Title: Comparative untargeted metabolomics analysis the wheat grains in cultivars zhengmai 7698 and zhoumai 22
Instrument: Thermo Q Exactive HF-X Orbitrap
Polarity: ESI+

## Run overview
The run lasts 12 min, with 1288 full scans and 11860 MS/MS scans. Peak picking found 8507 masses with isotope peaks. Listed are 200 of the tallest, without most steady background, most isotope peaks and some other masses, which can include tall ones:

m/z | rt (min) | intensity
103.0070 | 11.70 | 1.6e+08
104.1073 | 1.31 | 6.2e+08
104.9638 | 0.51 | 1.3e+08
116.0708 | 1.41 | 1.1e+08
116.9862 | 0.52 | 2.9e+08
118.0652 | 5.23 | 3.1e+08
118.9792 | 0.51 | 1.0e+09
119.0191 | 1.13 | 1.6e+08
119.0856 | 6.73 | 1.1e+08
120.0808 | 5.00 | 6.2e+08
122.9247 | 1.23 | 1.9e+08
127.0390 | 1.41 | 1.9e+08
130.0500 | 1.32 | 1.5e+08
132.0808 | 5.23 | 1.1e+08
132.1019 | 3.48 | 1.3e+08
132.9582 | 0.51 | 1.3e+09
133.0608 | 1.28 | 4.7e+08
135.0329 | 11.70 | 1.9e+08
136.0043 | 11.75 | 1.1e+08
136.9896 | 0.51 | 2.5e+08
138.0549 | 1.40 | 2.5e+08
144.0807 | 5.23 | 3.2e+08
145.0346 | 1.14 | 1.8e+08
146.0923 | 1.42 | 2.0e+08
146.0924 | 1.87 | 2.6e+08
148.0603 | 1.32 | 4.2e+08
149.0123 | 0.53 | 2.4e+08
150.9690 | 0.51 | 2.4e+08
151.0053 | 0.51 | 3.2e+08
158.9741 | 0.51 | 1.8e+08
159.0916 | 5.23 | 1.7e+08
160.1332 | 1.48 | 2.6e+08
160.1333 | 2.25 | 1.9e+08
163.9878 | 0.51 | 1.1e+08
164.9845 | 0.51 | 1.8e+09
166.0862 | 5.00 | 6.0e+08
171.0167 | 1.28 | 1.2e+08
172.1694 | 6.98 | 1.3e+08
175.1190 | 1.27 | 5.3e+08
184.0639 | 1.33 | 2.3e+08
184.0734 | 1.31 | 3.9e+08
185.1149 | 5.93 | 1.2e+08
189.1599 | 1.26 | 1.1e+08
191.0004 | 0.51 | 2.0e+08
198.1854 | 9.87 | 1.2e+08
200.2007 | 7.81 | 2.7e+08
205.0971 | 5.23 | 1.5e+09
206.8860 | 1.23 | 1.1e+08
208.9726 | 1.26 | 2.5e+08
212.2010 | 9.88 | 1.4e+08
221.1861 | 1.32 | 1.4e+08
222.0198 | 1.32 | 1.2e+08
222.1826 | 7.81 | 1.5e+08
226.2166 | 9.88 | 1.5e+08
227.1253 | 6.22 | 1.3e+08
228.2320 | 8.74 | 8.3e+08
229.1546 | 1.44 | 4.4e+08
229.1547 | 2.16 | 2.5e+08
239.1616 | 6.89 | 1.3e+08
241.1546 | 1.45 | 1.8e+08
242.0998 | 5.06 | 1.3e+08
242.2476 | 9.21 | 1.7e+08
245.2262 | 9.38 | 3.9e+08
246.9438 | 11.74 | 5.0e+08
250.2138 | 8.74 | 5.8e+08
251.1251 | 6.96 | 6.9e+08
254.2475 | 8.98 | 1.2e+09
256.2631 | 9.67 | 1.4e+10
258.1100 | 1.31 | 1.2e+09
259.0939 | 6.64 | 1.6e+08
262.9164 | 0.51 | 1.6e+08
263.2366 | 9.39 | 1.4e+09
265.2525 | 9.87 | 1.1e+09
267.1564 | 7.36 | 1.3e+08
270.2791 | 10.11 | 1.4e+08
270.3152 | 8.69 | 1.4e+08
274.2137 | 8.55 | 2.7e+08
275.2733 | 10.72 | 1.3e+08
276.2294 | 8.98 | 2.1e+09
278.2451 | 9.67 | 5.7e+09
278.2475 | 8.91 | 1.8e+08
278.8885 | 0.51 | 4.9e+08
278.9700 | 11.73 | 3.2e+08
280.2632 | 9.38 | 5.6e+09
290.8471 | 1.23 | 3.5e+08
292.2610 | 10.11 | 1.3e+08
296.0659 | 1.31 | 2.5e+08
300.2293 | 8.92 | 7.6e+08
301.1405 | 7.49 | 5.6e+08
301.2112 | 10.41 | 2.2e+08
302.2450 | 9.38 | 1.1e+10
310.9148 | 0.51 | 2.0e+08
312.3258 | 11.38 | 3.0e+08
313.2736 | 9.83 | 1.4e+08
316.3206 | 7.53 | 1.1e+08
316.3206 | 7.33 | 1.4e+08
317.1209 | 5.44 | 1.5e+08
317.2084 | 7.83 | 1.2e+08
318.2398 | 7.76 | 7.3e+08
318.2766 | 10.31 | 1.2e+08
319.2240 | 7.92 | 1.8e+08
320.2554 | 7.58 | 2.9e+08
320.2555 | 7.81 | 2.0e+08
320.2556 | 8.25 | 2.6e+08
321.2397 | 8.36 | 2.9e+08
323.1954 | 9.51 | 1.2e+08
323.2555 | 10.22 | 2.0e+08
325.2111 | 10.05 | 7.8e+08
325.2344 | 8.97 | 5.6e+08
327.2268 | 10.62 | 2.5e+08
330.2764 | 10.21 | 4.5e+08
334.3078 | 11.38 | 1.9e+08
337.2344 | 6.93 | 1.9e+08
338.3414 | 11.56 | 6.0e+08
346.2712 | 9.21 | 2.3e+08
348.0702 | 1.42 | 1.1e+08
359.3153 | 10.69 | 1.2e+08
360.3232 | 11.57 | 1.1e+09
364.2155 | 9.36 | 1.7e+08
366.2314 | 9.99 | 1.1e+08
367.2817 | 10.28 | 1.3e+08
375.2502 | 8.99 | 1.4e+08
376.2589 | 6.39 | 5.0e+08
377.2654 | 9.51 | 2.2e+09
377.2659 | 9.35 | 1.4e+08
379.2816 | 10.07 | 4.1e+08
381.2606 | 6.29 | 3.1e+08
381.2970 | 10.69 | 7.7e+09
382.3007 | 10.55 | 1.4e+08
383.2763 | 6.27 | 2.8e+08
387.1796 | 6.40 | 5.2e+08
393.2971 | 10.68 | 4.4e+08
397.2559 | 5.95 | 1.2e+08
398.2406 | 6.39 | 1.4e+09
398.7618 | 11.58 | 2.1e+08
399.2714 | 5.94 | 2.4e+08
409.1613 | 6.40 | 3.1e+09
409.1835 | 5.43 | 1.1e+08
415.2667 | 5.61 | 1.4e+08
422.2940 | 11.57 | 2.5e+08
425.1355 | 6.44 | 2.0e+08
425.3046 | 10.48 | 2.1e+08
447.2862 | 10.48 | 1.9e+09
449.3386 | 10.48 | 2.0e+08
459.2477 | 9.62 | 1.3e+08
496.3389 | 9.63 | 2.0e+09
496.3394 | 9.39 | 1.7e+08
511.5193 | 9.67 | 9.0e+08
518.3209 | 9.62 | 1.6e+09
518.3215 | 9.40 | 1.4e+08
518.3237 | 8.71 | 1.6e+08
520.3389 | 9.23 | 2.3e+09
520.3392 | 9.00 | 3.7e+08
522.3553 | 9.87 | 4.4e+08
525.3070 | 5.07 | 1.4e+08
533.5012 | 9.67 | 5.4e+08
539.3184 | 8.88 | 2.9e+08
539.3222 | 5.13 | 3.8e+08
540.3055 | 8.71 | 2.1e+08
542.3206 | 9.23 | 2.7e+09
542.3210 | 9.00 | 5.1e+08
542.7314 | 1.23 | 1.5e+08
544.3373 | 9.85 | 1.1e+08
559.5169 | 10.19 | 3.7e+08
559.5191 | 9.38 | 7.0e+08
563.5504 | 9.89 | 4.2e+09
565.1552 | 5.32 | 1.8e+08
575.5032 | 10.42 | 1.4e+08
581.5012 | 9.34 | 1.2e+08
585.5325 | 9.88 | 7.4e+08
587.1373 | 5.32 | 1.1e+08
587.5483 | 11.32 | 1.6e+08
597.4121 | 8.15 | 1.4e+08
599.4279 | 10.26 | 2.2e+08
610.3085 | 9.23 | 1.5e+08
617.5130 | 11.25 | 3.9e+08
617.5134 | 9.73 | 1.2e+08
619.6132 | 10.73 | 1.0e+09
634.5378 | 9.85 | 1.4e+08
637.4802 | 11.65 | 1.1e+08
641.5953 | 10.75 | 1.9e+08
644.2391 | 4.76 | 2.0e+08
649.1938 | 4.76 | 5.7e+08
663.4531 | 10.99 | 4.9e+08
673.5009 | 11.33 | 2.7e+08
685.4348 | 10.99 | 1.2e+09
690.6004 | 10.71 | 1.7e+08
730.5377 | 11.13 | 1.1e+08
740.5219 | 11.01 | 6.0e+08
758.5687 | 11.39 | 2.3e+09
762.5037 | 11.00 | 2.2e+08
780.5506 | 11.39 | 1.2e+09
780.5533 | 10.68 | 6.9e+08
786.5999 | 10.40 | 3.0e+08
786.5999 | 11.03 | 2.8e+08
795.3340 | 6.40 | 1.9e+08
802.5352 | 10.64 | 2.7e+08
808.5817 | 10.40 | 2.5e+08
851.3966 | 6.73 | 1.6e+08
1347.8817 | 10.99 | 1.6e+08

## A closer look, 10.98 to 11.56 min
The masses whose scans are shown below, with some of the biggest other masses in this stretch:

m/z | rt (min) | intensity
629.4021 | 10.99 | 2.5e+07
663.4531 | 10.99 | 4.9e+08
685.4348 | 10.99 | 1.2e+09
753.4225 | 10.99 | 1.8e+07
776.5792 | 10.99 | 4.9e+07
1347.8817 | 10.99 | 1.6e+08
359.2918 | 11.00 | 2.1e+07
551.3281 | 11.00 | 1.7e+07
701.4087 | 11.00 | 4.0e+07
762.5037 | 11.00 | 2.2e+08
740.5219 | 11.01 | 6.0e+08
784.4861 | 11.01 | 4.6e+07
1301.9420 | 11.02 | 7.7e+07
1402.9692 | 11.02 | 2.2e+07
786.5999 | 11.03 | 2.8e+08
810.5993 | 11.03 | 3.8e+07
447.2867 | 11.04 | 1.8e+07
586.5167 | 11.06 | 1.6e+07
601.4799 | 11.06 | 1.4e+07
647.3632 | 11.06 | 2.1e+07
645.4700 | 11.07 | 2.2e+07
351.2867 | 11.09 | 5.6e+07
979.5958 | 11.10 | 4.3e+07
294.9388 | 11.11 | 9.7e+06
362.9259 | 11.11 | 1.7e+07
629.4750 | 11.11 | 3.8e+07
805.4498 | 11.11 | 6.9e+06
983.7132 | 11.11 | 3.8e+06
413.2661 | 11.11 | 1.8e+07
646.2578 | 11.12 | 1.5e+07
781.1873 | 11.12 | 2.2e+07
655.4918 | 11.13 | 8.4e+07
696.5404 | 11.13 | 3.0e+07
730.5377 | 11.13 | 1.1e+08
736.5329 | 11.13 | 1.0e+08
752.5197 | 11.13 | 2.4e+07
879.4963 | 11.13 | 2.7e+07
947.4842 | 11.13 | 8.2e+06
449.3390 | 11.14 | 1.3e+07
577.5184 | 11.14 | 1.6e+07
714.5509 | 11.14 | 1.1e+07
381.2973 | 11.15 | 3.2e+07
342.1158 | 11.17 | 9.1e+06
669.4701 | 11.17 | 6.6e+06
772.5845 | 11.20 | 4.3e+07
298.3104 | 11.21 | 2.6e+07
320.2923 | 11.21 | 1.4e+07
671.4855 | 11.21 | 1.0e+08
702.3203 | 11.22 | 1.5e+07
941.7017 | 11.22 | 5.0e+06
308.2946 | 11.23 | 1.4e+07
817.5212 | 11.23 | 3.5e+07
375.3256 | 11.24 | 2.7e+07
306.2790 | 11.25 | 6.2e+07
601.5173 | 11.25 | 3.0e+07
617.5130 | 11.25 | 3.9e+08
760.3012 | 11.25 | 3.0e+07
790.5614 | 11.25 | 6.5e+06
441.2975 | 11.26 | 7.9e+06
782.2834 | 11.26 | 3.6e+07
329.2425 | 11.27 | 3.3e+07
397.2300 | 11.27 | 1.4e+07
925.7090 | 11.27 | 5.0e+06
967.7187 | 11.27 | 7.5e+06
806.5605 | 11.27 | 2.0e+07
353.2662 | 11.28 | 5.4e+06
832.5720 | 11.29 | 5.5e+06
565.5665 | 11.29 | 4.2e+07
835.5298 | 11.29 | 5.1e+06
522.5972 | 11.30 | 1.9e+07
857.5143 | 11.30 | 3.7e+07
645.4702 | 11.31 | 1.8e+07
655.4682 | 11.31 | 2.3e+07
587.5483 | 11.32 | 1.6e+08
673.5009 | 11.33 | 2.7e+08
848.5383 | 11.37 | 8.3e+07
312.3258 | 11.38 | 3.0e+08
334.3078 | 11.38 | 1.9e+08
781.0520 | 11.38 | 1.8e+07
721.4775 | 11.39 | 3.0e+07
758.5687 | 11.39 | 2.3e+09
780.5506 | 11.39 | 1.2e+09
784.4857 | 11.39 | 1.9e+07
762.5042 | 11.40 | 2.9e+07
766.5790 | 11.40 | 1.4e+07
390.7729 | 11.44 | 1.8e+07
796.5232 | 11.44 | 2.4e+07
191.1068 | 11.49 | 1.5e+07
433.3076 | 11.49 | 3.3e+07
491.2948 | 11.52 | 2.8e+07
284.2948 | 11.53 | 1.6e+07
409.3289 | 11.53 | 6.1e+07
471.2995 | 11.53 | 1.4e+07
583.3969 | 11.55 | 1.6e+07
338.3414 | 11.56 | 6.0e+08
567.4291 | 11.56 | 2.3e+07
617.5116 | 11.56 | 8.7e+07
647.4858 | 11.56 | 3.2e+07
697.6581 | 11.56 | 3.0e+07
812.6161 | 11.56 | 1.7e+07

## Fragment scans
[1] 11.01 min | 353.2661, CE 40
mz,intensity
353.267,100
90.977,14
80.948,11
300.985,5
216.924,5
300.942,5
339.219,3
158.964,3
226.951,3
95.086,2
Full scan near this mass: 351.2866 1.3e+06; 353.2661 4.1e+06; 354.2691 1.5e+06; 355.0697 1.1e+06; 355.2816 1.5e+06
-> Best ion formula, uncertain: C19H38NaO4+. This scan alone may not settle the call.

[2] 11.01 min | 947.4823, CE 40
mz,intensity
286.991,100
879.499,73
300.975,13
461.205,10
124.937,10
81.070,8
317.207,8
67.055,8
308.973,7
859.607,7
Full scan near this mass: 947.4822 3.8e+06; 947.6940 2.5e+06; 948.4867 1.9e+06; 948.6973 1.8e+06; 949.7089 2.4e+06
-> By mass alone: 81.070 C6H9+, 67.055 C5H7+. No formula scored well. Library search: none.

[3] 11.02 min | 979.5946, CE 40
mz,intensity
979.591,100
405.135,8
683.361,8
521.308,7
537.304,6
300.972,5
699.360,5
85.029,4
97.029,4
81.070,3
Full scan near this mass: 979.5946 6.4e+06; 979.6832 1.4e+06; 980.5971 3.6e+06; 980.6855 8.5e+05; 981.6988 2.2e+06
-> By mass alone: 97.029 C5H5O2+, 85.029 C4H5O2+, 81.070 C6H9+. No formula scored well. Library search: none.

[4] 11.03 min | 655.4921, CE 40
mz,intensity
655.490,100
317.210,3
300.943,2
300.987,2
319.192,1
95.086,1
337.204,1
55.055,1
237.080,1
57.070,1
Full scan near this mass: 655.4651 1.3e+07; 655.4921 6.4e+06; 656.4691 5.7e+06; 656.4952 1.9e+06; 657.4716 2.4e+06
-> Ion C39H68NaO6+, likely [M+Na]+ of C39H68O6; structure open. This scan alone may not settle the call. The spectrum may be mixed.
Peak formulas, by exact mass: 655.490 = C39H68NaO6+ precursor | 319.192 = C19H27O4+ | 317.210 = C18H30NaO3+ | 95.086 = C7H11+ | 57.070 = C4H9+ | 55.055 = C4H7+

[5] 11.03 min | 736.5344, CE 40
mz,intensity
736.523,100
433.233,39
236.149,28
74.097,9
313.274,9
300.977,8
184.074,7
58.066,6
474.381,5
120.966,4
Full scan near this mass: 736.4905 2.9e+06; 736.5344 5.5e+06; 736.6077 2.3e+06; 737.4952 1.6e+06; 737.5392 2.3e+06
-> Likely the lipid HexCer 34:2;O3 (C40H75NO9, [M+Na]+). This scan alone may not settle the call.
Peak formulas, by exact mass: 474.381 = C26H52NO6+ | 433.233 = C20H35NO9+• | 313.274 = C19H37O3+ | 236.149 = C10H22NO5+ | 74.097 = C4H12N+ | 58.066 = C3H8N+

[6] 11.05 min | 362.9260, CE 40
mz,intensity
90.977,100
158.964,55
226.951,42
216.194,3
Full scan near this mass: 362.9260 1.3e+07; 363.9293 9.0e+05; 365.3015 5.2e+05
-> Likely salt cluster ion.

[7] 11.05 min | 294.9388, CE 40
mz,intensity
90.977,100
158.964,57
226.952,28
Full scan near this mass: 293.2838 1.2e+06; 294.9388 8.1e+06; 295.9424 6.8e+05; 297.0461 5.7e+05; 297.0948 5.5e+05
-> Likely salt cluster ion.

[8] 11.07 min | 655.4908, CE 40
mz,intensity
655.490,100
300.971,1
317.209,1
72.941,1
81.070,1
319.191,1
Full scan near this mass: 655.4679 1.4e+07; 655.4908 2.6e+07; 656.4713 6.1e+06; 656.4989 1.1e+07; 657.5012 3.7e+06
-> Ion C39H68NaO6+, likely [M+Na]+ of C39H68O6; structure open. This scan alone may not settle the call.
Peak formulas, by exact mass: 655.490 = C39H68NaO6+ precursor | 319.191 = C19H27O4+ | 317.209 = C18H30NaO3+ | 81.070 = C6H9+

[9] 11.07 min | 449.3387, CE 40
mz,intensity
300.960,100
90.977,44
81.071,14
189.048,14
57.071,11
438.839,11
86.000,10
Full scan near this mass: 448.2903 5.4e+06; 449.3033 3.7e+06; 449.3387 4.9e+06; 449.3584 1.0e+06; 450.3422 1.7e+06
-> The ion is C29H46NaO2+. This ion alone may not settle the call. The spectrum may be mixed.

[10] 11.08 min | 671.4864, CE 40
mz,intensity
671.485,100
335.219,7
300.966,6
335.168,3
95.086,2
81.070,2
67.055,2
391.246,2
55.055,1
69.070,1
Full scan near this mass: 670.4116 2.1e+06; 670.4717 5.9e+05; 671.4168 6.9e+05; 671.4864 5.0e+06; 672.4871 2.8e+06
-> Best ion formula, uncertain: C39H68NaO7+.
Peak formulas, by exact mass: 671.485 = C39H68NaO7+ precursor | 391.246 = C21H36NaO5+ | 335.219 = C18H32NaO4+ | 95.086 = C7H11+ | 81.070 = C6H9+ | 69.070 = C5H9+ | 67.055 = C5H7+ | 55.055 = C4H7+

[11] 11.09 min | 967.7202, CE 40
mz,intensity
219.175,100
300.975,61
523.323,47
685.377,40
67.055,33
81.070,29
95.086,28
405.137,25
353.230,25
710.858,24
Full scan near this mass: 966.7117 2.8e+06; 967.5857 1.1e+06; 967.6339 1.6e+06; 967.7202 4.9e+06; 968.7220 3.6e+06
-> By mass alone: 95.086 C7H11+, 81.070 C6H9+, 67.055 C5H7+. No formula scored well. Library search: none.

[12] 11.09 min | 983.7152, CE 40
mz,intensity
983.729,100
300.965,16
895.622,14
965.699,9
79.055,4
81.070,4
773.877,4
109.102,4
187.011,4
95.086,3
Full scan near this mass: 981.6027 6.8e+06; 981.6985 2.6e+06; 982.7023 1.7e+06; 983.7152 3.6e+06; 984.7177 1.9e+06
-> By mass alone: 109.102 C8H13+, 95.086 C7H11+, 81.070 C6H9+, 79.055 C6H7+. No formula scored well. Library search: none.

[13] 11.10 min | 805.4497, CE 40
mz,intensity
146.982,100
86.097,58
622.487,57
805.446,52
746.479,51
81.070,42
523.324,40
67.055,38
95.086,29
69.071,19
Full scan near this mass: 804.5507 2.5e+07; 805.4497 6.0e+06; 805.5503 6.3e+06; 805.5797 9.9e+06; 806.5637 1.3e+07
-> By mass alone: 95.086 C7H11+, 86.097 C5H12N+, 81.070 C6H9+, 69.071 C5H9+, 67.055 C5H7+. No formula scored well. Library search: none. The spectrum may be mixed.

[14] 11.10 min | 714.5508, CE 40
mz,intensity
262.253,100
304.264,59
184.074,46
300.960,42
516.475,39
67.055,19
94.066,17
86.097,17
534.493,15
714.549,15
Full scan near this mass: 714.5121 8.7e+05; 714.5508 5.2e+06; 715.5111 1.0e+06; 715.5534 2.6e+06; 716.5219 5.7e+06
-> Appears at about the same time as scan 5, and together they fit one molecule, C40H75NO9, as [M+Na]+ there and [M+H]+ here. Without that clue: By mass alone: 94.066 C6H8N+, 86.097 C5H12N+, 67.055 C5H7+. No formula scored well. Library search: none.

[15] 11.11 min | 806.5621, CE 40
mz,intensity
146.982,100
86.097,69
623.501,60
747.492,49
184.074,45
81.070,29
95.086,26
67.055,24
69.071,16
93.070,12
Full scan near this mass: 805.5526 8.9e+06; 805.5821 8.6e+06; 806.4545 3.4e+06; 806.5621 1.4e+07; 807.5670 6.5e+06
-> Ion C44H82NNaO8P+, likely [M+Na]+ of C44H82NO8P; structure open.
Peak formulas, by exact mass: 747.492 = C41H73NaO8P+ (C3H9N lost) | 146.982 = C2H5NaO4P+ | 95.086 = C7H11+ | 93.070 = C7H9+ | 86.097 = C5H12N+ | 81.070 = C6H9+ | 69.071 = C5H9+ | 67.055 = C5H7+

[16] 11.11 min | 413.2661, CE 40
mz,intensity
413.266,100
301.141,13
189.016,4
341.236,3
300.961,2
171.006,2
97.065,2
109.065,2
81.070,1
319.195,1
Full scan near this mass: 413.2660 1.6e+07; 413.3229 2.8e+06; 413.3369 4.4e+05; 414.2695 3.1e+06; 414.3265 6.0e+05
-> Tentatively Dioctyl Phthalate, CCCCCCCCOC(=O)c1ccccc1C(=O)OCCCCCCCC or a related isomer (C24H38O4, [M+Na]+).
Peak formulas, by exact mass: 413.266 = C24H38NaO4+ precursor | 301.141 = C16H22NaO4+ | 189.016 = C8H6NaO4+ | 109.065 = C7H9O+ | 97.065 = C6H9O+ | 81.070 = C6H9+
Candidates for C24H38O4 [M+Na]+, with the chance of each: Dioctyl Phthalate, CCCCCCCCOC(=O)c1ccccc1C(=O)OCCCCCCCC, p=0.39 | Diisooctyl phthalate, CC(C)CCCCCOC(=O)c1ccccc1C(=O)OCCCCCC(C)C, p=0.23 | CCCCCCC(C)OC(=O)c1ccccc1C(=O)OC(C)CCCCCC, p=0.04 | other, p=0.34

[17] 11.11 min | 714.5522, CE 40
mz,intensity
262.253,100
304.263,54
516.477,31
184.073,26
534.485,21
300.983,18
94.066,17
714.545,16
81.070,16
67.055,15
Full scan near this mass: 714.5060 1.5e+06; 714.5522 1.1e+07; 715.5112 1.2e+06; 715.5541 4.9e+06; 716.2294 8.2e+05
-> Appears at about the same time as scan 5, and together they fit one molecule, C40H75NO9, as [M+Na]+ there and [M+H]+ here. Tentatively the lipid HexCer 34:2;O3 (C40H75NO9, [M+H]+).
Peak formulas, by exact mass: 714.545 = C40H76NO9+ precursor | 516.477 = C34H62NO2+ | 304.263 = C20H34NO+ | 262.253 = C18H32N+ | 94.066 = C6H8N+ | 81.070 = C6H9+ | 67.055 = C5H7+

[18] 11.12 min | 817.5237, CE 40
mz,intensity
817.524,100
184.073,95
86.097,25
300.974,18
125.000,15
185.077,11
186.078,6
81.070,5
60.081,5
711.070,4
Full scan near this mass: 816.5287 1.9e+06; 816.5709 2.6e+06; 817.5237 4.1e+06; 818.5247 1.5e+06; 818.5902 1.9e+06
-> By mass alone: 86.097 C5H12N+, 81.070 C6H9+. No formula scored well. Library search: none.

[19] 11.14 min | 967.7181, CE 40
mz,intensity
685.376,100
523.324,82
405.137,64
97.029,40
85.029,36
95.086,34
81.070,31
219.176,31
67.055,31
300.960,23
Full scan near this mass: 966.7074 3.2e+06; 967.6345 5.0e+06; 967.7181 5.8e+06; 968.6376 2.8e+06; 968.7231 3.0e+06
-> By mass alone: 97.029 C5H5O2+, 95.086 C7H11+, 85.029 C4H5O2+, 81.070 C6H9+, 67.055 C5H7+. No formula scored well. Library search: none.

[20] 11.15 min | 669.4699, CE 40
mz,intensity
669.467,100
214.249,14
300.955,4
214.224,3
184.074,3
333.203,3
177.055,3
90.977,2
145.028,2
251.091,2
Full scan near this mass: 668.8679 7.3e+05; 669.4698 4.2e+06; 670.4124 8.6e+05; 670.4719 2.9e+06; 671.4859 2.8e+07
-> No formula scored well. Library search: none.

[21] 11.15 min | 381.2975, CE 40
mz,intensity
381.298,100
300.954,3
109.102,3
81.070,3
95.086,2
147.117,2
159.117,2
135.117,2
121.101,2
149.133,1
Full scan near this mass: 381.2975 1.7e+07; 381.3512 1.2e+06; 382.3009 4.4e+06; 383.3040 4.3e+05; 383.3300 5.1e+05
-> By mass alone: 159.117 C12H15+, 149.133 C11H17+, 147.117 C11H15+, 135.117 C10H15+, 121.101 C9H13+, 109.102 C8H13+, 95.086 C7H11+, 81.070 C6H9+. No formula scored well. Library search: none.

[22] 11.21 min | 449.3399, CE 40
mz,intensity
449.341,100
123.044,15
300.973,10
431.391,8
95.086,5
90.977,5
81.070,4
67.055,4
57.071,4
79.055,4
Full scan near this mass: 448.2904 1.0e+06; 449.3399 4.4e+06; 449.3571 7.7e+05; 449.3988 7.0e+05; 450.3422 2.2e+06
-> By mass alone: 123.044 C7H7O2+, 95.086 C7H11+, 81.070 C6H9+, 79.055 C6H7+, 67.055 C5H7+, 57.071 C4H9+. No formula scored well. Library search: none.

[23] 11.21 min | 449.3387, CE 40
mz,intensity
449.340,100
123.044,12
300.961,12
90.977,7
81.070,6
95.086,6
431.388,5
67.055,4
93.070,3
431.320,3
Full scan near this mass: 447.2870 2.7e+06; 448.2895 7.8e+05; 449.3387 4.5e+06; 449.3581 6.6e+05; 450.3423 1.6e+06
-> By mass alone: 123.044 C7H7O2+, 95.086 C7H11+, 93.070 C7H9+, 81.070 C6H9+, 67.055 C5H7+. No formula scored well. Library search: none.

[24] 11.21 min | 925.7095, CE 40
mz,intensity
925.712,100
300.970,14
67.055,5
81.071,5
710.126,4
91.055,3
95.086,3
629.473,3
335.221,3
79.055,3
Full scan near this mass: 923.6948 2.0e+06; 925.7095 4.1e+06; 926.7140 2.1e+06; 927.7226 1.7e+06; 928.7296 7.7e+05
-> By mass alone: 95.086 C7H11+, 91.055 C7H7+, 81.071 C6H9+, 79.055 C6H7+, 67.055 C5H7+. Possible markers: 91.055 (benzyl or tropylium). No formula scored well. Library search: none.

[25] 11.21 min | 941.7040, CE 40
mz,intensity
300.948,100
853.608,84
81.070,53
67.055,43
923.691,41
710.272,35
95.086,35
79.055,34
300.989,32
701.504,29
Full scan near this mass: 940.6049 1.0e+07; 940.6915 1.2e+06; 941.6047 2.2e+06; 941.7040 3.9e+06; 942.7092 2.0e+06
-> By mass alone: 95.086 C7H11+, 81.070 C6H9+, 79.055 C6H7+, 67.055 C5H7+. No formula scored well. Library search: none.

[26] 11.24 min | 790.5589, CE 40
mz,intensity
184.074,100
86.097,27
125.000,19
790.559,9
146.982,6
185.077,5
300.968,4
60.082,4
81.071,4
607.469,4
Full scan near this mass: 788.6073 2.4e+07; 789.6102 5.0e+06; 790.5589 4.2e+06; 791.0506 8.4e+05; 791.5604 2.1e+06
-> Tentatively the lipid PC 34:2;O2 (C42H80NO10P, [M+H]+).
Peak formulas, by exact mass: 790.559 = C42H81NO10P+ precursor | 184.074 = C5H15NO4P+ | 125.000 = C2H6O4P+ | 86.097 = C5H12N+ | 60.082 = C3H10N+

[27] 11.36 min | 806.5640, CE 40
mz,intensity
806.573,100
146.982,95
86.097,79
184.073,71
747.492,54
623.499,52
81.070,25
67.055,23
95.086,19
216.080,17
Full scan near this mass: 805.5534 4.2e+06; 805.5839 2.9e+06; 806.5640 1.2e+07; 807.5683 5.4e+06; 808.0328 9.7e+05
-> Ion C44H82NNaO8P+, likely [M+Na]+ of C44H82NO8P; structure open. Likely class: Glycerophospholipids.
Peak formulas, by exact mass: 806.573 = C44H82NNaO8P+ precursor | 146.982 = C2H5NaO4P+ | 95.086 = C7H11+ | 86.097 = C5H12N+ | 81.070 = C6H9+ | 67.055 = C5H7+

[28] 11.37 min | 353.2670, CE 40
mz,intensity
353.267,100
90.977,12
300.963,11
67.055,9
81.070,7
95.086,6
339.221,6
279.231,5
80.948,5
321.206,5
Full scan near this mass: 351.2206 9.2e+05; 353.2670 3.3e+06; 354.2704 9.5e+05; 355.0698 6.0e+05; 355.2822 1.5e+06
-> By mass alone: 95.086 C7H11+, 81.070 C6H9+, 67.055 C5H7+. No formula scored well. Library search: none.

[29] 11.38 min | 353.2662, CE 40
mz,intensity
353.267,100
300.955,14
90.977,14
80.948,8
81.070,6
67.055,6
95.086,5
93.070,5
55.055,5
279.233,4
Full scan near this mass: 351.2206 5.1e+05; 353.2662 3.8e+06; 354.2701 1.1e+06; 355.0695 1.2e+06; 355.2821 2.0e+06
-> Best ion formula, uncertain: C19H38NaO4+. This scan alone may not settle the call.

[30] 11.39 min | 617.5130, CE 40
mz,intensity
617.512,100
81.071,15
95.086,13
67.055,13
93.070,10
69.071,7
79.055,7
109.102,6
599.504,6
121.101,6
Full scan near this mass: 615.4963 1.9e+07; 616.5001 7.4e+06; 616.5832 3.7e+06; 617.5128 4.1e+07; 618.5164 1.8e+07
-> Best ion formula, uncertain: C39H69O5+.
Peak formulas, by exact mass: 617.512 = C39H69O5+ precursor | 599.504 = C39H67O4+ (H2O lost) | 121.101 = C9H13+ | 109.102 = C8H13+ | 95.086 = C7H11+ | 93.070 = C7H9+ | 81.071 = C6H9+ | 79.055 = C6H7+ | 69.071 = C5H9+ | 67.055 = C5H7+

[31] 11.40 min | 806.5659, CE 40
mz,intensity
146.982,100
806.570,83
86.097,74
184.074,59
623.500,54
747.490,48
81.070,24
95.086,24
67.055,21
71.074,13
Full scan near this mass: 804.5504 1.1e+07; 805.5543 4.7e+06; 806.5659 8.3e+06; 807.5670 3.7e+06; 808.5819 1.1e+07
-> Ion C44H82NNaO8P+, likely [M+Na]+ of C44H82NO8P; structure open. Likely class: Glycerophospholipids.
Peak formulas, by exact mass: 806.570 = C44H82NNaO8P+ precursor | 146.982 = C2H5NaO4P+ | 95.086 = C7H11+ | 86.097 = C5H12N+ | 81.070 = C6H9+ | 67.055 = C5H7+

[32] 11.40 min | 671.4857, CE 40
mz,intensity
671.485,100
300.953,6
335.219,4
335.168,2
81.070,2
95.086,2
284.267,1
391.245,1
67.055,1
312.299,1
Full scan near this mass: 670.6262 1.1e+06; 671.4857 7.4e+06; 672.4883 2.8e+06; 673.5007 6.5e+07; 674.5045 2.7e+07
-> Best ion formula, uncertain: C39H68NaO7+. This scan alone may not settle the call.

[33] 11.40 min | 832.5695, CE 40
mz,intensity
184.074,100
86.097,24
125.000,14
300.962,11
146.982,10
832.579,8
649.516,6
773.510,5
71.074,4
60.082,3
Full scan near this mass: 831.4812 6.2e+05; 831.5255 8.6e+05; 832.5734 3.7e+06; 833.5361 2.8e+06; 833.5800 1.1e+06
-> Ion C44H83NO11P+, likely [M+H]+ of C44H82NO11P; structure open. Likely class: Glycerophospholipids.
Peak formulas, by exact mass: 832.579 = C44H83NO11P+ precursor | 649.516 = C36H74O7P+ | 184.074 = C5H15NO4P+ | 125.000 = C2H6O4P+ | 86.097 = C5H12N+
Candidates for C44H82NO11P [M+H]+, with the chance of each: p-isopgf2-pc, CCCCCCCCCCCCCCCC(=O)OCC(COP(=O)([O-])OCC[N+](C)(C)C)OC(=O)CCCC=CCC1C(O)CC(O)C1C=CC(O)CCCCC, p=0.10 | CCCCCCCCCCCCCCCC(=O)OC(COC(=O)CCCCCCC1C(O)CC(=O)C1C=CC(O)CCCCC)COP(=O)([O-])OCC[N+](C)(C)C, p=0.03 | other, p=0.87

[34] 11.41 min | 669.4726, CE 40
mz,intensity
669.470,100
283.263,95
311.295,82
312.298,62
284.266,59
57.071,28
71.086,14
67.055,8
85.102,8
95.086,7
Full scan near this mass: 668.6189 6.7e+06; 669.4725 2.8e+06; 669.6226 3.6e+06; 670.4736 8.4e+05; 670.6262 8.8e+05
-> By mass alone: 95.086 C7H11+, 85.102 C6H13+, 71.086 C5H11+, 67.055 C5H7+, 57.071 C4H9+. No formula scored well. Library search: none. The spectrum may be mixed.

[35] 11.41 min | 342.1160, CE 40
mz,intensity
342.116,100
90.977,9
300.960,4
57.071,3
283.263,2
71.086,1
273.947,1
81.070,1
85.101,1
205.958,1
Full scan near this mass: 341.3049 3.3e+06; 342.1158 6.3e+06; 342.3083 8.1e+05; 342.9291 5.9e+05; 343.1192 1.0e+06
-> By mass alone: 85.101 C6H13+, 81.070 C6H9+, 71.086 C5H11+, 57.071 C4H9+. No formula scored well. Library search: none.

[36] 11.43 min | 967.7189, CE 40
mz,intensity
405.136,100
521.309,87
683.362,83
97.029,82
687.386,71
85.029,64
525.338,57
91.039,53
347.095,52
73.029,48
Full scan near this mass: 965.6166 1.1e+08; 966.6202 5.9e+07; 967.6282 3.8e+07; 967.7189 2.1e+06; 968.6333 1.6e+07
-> By mass alone: 97.029 C5H5O2+, 91.039 C3H7O3+, 85.029 C4H5O2+, 73.029 C3H5O2+. No formula scored well. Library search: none. The spectrum may be mixed.

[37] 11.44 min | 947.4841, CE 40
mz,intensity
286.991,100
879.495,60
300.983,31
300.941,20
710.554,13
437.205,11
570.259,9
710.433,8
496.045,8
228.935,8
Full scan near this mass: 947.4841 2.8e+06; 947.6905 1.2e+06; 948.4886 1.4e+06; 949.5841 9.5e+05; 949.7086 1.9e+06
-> No formula scored well. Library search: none.

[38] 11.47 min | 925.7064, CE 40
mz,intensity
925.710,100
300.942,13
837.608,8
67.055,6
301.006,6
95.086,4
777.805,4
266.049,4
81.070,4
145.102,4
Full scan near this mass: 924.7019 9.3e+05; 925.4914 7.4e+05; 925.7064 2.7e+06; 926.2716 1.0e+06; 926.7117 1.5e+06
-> By mass alone: 95.086 C7H11+, 81.070 C6H9+, 67.055 C5H7+. No formula scored well. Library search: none.

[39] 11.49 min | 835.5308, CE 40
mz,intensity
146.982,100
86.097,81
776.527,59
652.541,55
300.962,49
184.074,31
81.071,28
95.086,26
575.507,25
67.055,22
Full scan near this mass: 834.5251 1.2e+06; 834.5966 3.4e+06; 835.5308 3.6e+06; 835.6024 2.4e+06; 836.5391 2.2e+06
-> By mass alone: 95.086 C7H11+, 86.097 C5H12N+, 81.071 C6H9+, 67.055 C5H7+. No formula scored well. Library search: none.

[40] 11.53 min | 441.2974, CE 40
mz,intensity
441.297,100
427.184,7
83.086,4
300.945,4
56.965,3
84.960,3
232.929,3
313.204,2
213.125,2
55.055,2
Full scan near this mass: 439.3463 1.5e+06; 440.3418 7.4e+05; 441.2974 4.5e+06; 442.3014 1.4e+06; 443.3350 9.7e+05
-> By mass alone: 83.086 C6H11+, 55.055 C4H7+. No formula scored well. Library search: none.

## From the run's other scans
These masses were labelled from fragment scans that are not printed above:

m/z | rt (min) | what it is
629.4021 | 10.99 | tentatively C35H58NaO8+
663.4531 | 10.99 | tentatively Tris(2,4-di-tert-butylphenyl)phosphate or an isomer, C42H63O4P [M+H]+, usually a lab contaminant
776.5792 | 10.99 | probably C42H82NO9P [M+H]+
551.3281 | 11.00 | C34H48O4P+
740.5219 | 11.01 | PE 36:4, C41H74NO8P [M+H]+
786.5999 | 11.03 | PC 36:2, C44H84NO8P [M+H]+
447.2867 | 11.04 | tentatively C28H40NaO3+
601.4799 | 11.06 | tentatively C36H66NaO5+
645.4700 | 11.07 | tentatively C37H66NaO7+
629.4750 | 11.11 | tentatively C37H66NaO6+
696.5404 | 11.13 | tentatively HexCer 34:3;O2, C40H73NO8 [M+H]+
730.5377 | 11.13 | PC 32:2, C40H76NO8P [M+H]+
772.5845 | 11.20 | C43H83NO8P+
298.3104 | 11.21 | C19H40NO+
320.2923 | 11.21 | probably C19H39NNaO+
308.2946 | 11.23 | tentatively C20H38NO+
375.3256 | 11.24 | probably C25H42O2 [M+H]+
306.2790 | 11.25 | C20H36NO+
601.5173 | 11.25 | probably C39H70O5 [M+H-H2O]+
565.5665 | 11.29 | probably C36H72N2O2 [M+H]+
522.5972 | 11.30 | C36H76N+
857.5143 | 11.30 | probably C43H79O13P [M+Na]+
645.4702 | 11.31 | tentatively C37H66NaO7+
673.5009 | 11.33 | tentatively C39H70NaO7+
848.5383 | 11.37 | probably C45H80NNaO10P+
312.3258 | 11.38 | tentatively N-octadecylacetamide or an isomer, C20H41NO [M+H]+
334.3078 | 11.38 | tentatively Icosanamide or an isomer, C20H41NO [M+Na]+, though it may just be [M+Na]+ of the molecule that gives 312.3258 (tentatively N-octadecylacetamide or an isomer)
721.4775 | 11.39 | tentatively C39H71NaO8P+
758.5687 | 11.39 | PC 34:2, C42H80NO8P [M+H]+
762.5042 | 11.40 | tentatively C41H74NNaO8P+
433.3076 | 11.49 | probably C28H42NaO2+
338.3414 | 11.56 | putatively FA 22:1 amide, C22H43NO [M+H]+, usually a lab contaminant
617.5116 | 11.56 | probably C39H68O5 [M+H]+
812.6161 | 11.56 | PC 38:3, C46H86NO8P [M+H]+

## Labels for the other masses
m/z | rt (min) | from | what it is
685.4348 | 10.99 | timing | probably [M+Na]+ of the molecule that gives 663.4531 (tentatively Tris(2,4-di-tert-butylphenyl)phosphate or an isomer), usually a lab contaminant
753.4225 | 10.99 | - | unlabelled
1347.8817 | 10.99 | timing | probably [2M+Na]+ of the molecule that gives 663.4531 (tentatively Tris(2,4-di-tert-butylphenyl)phosphate or an isomer), usually a lab contaminant
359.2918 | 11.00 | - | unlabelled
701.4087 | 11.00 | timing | probably [M+K]+ of the molecule that gives 663.4531 (tentatively Tris(2,4-di-tert-butylphenyl)phosphate or an isomer), usually a lab contaminant
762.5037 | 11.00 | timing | probably [M+Na]+ of the molecule that gives 740.5219 (PE 36:4)
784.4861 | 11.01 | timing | probably [M+2Na-H]+ of the molecule that gives 740.5219 (PE 36:4)
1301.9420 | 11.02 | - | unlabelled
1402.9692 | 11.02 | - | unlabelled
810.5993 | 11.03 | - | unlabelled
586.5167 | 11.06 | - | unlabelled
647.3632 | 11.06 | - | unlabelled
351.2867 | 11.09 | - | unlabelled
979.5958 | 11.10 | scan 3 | unlabelled
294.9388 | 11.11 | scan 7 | probably a salt cluster ion
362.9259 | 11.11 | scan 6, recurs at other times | probably a salt cluster ion (perhaps background, or a peak's tail)
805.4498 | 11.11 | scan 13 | unlabelled
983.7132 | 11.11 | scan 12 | unlabelled
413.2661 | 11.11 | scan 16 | tentatively Dioctyl Phthalate or an isomer, C24H38O4 [M+Na]+, usually a lab contaminant
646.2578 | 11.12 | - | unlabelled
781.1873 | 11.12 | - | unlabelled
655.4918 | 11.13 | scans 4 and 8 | probably C39H68O6 [M+Na]+ (the spectrum may be mixed)
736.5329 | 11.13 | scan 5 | likely HexCer 34:2;O3, C40H75NO9 [M+Na]+
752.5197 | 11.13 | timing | probably [M+Na]+ of the molecule that gives 730.5377 (PC 32:2)
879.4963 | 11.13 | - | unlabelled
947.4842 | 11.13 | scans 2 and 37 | unlabelled
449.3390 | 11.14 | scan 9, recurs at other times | probably C29H46NaO2+ (the spectrum may be mixed) (perhaps background, or a peak's tail)
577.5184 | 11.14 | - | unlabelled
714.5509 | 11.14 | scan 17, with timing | probably [M+H]+ of the molecule that gives 736.5329 (likely HexCer 34:2;O3)
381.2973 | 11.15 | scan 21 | unlabelled
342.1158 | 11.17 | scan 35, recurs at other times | unlabelled (perhaps background, or a peak's tail)
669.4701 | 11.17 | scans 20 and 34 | unlabelled
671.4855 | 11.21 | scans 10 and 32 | tentatively C39H68NaO7+
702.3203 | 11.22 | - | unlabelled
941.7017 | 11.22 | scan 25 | unlabelled
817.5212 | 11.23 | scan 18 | unlabelled
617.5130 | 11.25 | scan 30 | tentatively C39H69O5+
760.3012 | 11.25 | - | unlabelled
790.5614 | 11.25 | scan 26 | tentatively PC 34:2;O2, C42H80NO10P [M+H]+
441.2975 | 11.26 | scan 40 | unlabelled
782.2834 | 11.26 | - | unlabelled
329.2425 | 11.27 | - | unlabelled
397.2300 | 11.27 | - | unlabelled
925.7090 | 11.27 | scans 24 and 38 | unlabelled
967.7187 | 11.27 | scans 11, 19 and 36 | unlabelled
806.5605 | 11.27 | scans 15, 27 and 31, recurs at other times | probably C44H82NO8P [M+Na]+ (perhaps background, or a peak's tail)
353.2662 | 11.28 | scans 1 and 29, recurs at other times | tentatively C19H38NaO4+ (perhaps background, or a peak's tail)
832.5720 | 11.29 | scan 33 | probably C44H82NO11P [M+H]+
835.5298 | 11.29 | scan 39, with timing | probably [M+H]+ of the molecule that gives 857.5143 (C43H79O13P)
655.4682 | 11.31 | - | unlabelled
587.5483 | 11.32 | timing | probably [M+Na]+ of the molecule that gives 565.5665 (C36H72N2O2)
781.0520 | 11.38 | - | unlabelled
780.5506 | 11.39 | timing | probably [M+Na]+ of the molecule that gives 758.5687 (PC 34:2)
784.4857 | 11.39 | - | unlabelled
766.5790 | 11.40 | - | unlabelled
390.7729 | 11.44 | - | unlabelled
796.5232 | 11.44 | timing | probably [M+K]+ of the molecule that gives 758.5687 (PC 34:2)
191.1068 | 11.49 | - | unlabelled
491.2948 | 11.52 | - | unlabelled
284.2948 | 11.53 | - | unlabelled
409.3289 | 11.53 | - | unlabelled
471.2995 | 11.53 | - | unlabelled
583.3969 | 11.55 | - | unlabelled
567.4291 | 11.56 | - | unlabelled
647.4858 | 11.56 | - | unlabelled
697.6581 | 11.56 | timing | probably [2M+Na]+ of the molecule that gives 338.3414 (putatively FA 22:1 amide), usually a lab contaminant

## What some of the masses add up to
- At 10.99 min, 4 masses probably come from one molecule, tentatively Tris(2,4-di-tert-butylphenyl)phosphate or an isomer (C42H63O4P), usually a lab contaminant: 663.4531 [M+H]+, 685.4348 [M+Na]+, 701.4087 [M+K]+ and 1347.8817 [2M+Na]+.
- At 11.01 min, 3 masses probably come from one molecule, PE 36:4 (C41H74NO8P): 740.5219 [M+H]+, 762.5037 [M+Na]+ and 784.4861 [M+2Na-H]+.
- At 11.13 min, 2 masses probably come from one molecule, likely HexCer 34:2;O3 (C40H75NO9): 736.5329 [M+Na]+ and 714.5509 [M+H]+.
- At 11.13 min, 2 masses probably come from one molecule, PC 32:2 (C40H76NO8P): 730.5377 [M+H]+ and 752.5197 [M+Na]+.
- At 11.29 min, 2 masses probably come from one molecule, C36H72N2O2: 565.5665 [M+H]+ and 587.5483 [M+Na]+.
- At 11.30 min, 2 masses probably come from one molecule, C43H79O13P: 857.5143 [M+Na]+ and 835.5298 [M+H]+.
- At 11.39 min, 3 masses probably come from one molecule, PC 34:2 (C42H80NO8P): 758.5687 [M+H]+, 780.5506 [M+Na]+ and 796.5232 [M+K]+.
- At 11.56 min, 2 masses probably come from one molecule, putatively FA 22:1 amide (C22H43NO), usually a lab contaminant: 338.3414 [M+H]+ and 697.6581 [2M+Na]+.